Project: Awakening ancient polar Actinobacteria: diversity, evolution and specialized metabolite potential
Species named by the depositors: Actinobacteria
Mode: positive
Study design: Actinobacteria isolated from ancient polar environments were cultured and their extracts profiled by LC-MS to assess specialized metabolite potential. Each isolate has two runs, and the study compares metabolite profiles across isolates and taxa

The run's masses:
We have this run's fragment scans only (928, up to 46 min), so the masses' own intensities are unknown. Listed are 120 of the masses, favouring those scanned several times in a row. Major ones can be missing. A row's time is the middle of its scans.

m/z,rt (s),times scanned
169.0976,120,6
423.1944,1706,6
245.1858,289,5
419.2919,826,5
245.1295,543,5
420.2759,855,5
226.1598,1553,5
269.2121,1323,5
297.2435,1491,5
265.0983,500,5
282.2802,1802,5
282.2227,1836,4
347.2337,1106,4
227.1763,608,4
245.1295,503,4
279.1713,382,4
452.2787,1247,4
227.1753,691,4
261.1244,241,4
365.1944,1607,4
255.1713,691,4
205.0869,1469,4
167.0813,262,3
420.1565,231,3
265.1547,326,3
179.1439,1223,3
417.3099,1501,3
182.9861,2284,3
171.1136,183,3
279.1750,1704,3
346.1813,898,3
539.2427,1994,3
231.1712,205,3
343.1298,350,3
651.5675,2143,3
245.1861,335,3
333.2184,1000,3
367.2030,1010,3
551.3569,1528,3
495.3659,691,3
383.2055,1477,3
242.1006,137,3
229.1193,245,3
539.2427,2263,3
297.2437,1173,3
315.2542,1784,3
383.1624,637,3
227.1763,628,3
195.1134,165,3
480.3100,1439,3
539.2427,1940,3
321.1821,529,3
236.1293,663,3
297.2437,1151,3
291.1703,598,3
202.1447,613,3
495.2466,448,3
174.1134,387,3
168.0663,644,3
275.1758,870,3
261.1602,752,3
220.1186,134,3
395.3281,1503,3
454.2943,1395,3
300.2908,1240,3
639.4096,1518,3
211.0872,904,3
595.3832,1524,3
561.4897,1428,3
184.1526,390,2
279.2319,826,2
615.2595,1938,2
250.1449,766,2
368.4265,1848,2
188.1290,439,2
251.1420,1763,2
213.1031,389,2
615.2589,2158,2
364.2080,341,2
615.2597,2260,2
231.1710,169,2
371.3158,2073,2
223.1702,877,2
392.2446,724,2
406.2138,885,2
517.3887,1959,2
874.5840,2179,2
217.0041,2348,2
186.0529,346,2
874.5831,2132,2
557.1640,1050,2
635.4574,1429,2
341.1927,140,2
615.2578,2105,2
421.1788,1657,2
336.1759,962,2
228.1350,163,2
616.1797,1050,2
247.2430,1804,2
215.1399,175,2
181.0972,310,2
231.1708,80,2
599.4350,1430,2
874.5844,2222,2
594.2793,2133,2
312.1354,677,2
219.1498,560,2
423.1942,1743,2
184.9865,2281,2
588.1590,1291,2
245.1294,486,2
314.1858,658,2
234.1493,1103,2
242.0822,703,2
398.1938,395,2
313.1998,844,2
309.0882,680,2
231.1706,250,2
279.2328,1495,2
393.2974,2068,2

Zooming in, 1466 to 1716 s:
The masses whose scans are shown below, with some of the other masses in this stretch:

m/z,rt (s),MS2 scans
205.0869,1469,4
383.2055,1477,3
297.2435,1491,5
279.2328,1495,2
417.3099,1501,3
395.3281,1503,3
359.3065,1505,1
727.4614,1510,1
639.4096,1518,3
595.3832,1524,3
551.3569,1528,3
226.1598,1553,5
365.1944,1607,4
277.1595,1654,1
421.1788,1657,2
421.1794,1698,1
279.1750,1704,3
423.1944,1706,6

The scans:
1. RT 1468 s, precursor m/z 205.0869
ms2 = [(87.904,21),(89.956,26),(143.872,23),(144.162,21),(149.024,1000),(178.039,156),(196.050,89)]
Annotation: Mass differences fit C4H8 to 149.024. [M+H-H2O]+ of C12H14O4; best candidate, uncertain: Monobutyl phthalate, CCCCOC(=O)c1ccccc1C(=O)O. (p = 0.51). Class: Benzene and substituted derivatives.
Structure candidates for C12H14O4 [M+H-H2O]+, most likely first:
  Monobutyl phthalate, CCCCOC(=O)c1ccccc1C(=O)O 51%
  Diethyl phthalate, CCOC(=O)c1ccccc1C(=O)OCC 10%
  none of these 39%

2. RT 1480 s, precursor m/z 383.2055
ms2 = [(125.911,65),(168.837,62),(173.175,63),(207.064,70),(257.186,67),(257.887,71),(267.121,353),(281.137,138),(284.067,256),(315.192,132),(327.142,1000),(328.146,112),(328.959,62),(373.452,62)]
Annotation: Mass differences fit C4H8 to 327.142. [M+Na]+ of C18H32O7; best candidate, uncertain: Tributyl citrate, CCCCOC(=O)CC(O)(CC(=O)OCCCC)C(=O)OCCCC. (p = 0.54). Class: Carboxylic acids and derivatives.
Structure candidates for C18H32O7 [M+Na]+, most likely first:
  Tributyl citrate, CCCCOC(=O)CC(O)(CC(=O)OCCCC)C(=O)OCCCC 54%
  C#CCOCCOCCOCCOCCOCCC(=O)OC(C)(C)C 10%
  tris(2-methylpropyl) 2-hydroxypropane-1,2,3-tricarboxylate, CC(C)COC(=O)CC(O)(CC(=O)OCC(C)C)C(=O)OCC(C)C 3%
  none of these 33%

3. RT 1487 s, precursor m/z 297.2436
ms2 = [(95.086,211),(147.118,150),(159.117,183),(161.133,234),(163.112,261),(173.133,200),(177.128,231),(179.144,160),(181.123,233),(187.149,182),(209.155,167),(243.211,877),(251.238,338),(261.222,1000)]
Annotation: Assigned product ions: 261.222 C18H29O+, 251.238 C17H31O+, 243.211 C18H27+. Composition C18H33O3+; not identified further. (p = 1.00)

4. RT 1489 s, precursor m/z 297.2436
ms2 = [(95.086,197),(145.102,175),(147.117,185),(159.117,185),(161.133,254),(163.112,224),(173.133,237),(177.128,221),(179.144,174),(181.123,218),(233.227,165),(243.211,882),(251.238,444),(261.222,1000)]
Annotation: Composition C18H33O3+; not identified further. (p = 1.00)

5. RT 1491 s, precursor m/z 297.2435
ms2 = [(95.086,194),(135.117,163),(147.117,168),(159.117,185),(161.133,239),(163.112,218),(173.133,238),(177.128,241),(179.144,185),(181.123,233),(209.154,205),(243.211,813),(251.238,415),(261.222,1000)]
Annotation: Assigned ions: 261.222 C18H29O+, 251.238 C17H31O+, 243.211 C18H27+. Composition C18H33O3+; not identified further. (p = 1.00)

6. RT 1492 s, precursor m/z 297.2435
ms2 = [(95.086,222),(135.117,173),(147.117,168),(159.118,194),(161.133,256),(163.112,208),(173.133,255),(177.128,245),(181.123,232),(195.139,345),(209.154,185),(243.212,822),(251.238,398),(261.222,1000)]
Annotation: Composition C18H33O3+; not identified further. (p = 1.00)

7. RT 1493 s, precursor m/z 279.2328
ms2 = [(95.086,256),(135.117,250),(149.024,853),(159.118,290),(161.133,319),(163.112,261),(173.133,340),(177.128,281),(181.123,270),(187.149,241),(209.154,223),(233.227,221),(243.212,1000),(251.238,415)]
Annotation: Composition C18H31O2+; not identified further. (p = 1.00)

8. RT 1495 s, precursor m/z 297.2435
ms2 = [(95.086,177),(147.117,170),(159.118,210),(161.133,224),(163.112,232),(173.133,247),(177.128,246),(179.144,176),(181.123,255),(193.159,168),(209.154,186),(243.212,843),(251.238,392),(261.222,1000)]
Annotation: Assigned ions: 261.222 C18H29O+, 243.212 C18H27+. Composition C18H33O3+; not identified further. (p = 1.00)

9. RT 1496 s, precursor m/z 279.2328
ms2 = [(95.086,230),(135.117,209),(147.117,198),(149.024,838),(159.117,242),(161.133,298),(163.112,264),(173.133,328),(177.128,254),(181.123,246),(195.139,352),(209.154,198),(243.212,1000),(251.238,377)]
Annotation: Composition C18H31O2+; not identified further. (p = 1.00)

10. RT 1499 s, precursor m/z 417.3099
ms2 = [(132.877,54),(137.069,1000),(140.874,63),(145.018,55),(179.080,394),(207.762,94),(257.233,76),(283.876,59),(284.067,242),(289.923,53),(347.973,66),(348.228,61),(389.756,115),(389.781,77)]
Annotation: Composition C23H42N2NaO3+; not identified further. Another ion of the same compound would help confirm this. (p = 0.91)

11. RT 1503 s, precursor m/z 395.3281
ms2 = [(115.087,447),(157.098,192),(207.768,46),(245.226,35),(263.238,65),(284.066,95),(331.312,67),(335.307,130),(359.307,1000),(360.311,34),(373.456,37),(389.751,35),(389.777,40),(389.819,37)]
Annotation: Composition C23H43N2O3+; not identified further. (p = 0.97) Class: Carboxylic acids and derivatives.

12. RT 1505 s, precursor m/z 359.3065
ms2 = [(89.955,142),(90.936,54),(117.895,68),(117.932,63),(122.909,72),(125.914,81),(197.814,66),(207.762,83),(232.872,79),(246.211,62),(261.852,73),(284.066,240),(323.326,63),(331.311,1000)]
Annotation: Mass differences fit CO to 331.311. Best ion formula, uncertain: C23H39N2O+. (p = 0.67)

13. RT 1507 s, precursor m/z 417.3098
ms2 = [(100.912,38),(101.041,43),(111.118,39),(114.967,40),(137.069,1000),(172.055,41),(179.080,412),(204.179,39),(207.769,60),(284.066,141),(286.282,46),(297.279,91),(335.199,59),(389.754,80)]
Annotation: Composition C23H42N2NaO3+; not identified further. Another ion of the same compound would help confirm this. (p = 0.95)

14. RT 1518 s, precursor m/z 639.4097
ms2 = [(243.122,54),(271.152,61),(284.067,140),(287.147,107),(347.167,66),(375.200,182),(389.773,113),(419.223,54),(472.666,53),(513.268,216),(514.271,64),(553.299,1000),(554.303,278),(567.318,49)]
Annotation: Assigned product ions: 553.299 C27H46NaO10+, 513.268 C24H42NaO10+, 375.200 C16H32NaO8+, 347.167 C14H28NaO8+, 287.147 C12H24NaO6+, 271.152 C12H24NaO5+. Best ion formula, uncertain: C33H60NaO10+. (p = 0.67)

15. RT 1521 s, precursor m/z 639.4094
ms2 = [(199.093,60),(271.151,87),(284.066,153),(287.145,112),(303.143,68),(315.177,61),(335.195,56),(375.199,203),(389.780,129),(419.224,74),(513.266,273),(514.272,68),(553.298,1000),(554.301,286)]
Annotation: Best ion formula, uncertain: C33H60NaO10+. (p = 0.67)

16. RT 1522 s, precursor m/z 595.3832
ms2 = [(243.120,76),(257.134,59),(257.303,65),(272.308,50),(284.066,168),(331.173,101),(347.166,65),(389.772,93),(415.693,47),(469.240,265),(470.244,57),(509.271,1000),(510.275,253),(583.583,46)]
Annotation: Candidate ion formulas, none certain: C37H55O4S+ 0.41. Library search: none.

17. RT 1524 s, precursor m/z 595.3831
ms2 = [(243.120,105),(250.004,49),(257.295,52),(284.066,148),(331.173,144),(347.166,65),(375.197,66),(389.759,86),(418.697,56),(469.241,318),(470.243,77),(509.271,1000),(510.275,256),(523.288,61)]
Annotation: Assigned ions: 509.271 C25H42NaO9+, 469.241 C22H38NaO9+. Best ion formula, uncertain: C31H56NaO9+. (p = 0.69).
Structure candidates for C31H56O9 [M+Na]+, most likely first:
  CCCCCCC(C)(C)c1ccc(OCCOCCOCCOCCOCCOCCOCCOCCO)cc1 5%
  CCC(C)(C)CC(C)(C)c1ccc(OCCOCCOCCOCCOCCOCCOCCOCCO)cc1 (in silico) 5%
  none of these 90%

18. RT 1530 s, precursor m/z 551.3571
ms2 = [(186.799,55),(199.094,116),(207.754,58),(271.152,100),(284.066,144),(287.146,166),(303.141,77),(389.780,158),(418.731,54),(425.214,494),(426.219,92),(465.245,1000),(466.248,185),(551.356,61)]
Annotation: Ion C29H52NaO8+, likely [M+Na]+ of C29H52O8; structure open. (p = 0.95) Class: Benzene and substituted derivatives.

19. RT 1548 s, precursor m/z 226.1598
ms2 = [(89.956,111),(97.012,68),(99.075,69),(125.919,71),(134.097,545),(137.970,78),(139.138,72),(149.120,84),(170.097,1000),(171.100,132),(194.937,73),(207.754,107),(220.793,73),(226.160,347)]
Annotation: Mass differences fit C4H8 to 170.097. Composition C16H20N+; not identified further. This scan alone may not settle the call. (p = 0.97)

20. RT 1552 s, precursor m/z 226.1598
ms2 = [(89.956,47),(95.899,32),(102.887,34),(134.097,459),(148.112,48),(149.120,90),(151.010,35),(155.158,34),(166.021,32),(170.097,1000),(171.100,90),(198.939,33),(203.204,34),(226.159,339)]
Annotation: Mass differences fit C4H8 to 170.097. Composition C16H20N+; not identified further. This scan alone may not settle the call. (p = 0.97)

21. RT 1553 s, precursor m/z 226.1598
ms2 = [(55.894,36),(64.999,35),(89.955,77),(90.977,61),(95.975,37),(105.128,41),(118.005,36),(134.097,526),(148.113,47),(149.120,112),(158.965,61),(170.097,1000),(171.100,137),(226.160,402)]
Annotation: Mass differences fit C4H8 to 170.097. Composition C16H20N+; not identified further. This scan alone may not settle the call. (p = 0.97)

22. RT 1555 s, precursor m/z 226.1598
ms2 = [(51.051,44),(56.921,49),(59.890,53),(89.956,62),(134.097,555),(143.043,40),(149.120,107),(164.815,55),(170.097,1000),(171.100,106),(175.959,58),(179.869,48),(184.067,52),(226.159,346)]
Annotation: Mass differences fit C4H8 to 170.097. Composition C16H20N+; not identified further. This scan alone may not settle the call. (p = 0.97)

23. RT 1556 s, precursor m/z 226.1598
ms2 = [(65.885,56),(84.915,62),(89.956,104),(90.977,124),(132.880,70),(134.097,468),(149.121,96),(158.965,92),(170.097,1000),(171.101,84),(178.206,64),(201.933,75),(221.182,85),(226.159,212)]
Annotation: Mass differences fit C4H8 to 170.097. Best ion formula, uncertain: C16H20N+. The call may need more than this one scan. (p = 0.84)

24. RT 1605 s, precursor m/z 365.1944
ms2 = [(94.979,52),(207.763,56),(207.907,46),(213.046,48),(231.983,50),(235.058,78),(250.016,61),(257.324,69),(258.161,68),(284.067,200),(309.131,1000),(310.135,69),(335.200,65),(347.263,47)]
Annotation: Mass differences fit C4H8 to 309.131. Ion C18H30NaO6+, likely [M+Na]+ of C18H30O6; structure open. This scan alone may not settle the call. (p = 0.70).
Structure candidates for C18H30O6 [M+Na]+, most likely first:
  tributyl (Z)-prop-1-ene-1,2,3-tricarboxylate, CCCCOC(=O)C=C(CC(=O)OCCCC)C(=O)OCCCC 24%
  tris(2-methylpropyl) (E)-prop-1-ene-1,2,3-tricarboxylate, CC(C)COC(=O)C=C(CC(=O)OCC(C)C)C(=O)OCC(C)C 12%
  none of these 64%

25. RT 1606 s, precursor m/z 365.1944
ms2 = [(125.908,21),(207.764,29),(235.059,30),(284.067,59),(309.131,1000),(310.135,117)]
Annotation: Mass differences fit C4H8 to 309.131. Ion C18H30NaO6+, likely [M+Na]+ of C18H30O6; structure open. This scan alone may not settle the call. (p = 0.70).
Structure candidates for C18H30O6 [M+Na]+, most likely first:
  tributyl (Z)-prop-1-ene-1,2,3-tricarboxylate, CCCCOC(=O)C=C(CC(=O)OCCCC)C(=O)OCCCC 24%
  tris(2-methylpropyl) (E)-prop-1-ene-1,2,3-tricarboxylate, CC(C)COC(=O)C=C(CC(=O)OCC(C)C)C(=O)OCC(C)C 12%
  none of these 64%

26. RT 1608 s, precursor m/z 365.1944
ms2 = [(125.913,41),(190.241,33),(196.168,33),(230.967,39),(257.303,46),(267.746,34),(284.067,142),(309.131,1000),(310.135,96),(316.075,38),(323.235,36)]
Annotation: Mass differences fit C4H8 to 309.131. Ion C18H30NaO6+, likely [M+Na]+ of C18H30O6; structure open. This scan alone may not settle the call. (p = 0.70).
Structure candidates for C18H30O6 [M+Na]+, most likely first:
  tributyl (Z)-prop-1-ene-1,2,3-tricarboxylate, CCCCOC(=O)C=C(CC(=O)OCCCC)C(=O)OCCCC 24%
  tris(2-methylpropyl) (E)-prop-1-ene-1,2,3-tricarboxylate, CC(C)COC(=O)C=C(CC(=O)OCC(C)C)C(=O)OCC(C)C 12%
  none of these 64%

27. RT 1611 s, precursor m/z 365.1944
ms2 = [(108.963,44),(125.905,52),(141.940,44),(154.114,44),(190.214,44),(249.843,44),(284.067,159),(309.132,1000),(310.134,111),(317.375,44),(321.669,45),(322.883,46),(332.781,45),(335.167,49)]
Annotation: Mass differences fit C4H8 to 309.132. Ion C18H30NaO6+, likely [M+Na]+ of C18H30O6; structure open. This scan alone may not settle the call. (p = 0.70).
Structure candidates for C18H30O6 [M+Na]+, most likely first:
  tributyl (Z)-prop-1-ene-1,2,3-tricarboxylate, CCCCOC(=O)C=C(CC(=O)OCCCC)C(=O)OCCCC 24%
  tris(2-methylpropyl) (E)-prop-1-ene-1,2,3-tricarboxylate, CC(C)COC(=O)C=C(CC(=O)OCC(C)C)C(=O)OCC(C)C 12%
  none of these 64%

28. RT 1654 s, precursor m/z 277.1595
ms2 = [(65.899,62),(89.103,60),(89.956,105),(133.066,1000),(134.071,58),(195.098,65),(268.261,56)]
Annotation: Candidate ion formulas, none certain: C20H21O+ 0.77. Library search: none.

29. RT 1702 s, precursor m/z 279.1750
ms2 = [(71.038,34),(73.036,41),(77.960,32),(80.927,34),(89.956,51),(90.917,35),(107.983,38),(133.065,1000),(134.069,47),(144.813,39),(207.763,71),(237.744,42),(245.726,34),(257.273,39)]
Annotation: Best ion formula, uncertain: C20H23O+. This scan alone may not settle the call. (p = 0.79)

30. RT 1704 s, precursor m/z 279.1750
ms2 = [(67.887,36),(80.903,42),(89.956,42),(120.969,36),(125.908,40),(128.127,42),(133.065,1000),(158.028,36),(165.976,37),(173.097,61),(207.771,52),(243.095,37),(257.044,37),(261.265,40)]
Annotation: Candidate ion formulas, none certain: C20H23O+ 0.33. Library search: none.

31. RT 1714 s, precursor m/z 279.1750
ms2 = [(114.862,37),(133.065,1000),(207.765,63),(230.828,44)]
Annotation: Best ion formula, uncertain: C20H23O+. (p = 0.62)

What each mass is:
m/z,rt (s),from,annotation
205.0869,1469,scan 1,"tentatively Monobutyl phthalate, C12H14O4 [M+H-H2O]+, usually a lab contaminant"
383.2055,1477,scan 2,"tentatively Tributyl citrate, C18H32O7 [M+Na]+, usually a lab contaminant"
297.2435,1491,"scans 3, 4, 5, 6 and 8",C18H33O3+
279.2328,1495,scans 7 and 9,C18H31O2+
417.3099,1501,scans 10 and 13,probably C23H42N2NaO3+
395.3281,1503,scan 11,C23H43N2O3+
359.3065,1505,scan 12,tentatively C23H39N2O+
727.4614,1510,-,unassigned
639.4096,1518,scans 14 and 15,tentatively C33H60NaO10+
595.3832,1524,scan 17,tentatively C31H56NaO9+
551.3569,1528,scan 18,probably C29H52O8 [M+Na]+
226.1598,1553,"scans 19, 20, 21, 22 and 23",probably C16H20N+
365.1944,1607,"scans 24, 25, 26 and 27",probably C18H30O6 [M+Na]+
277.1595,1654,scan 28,unassigned
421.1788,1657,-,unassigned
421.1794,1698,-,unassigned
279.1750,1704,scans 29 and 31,tentatively C20H23O+
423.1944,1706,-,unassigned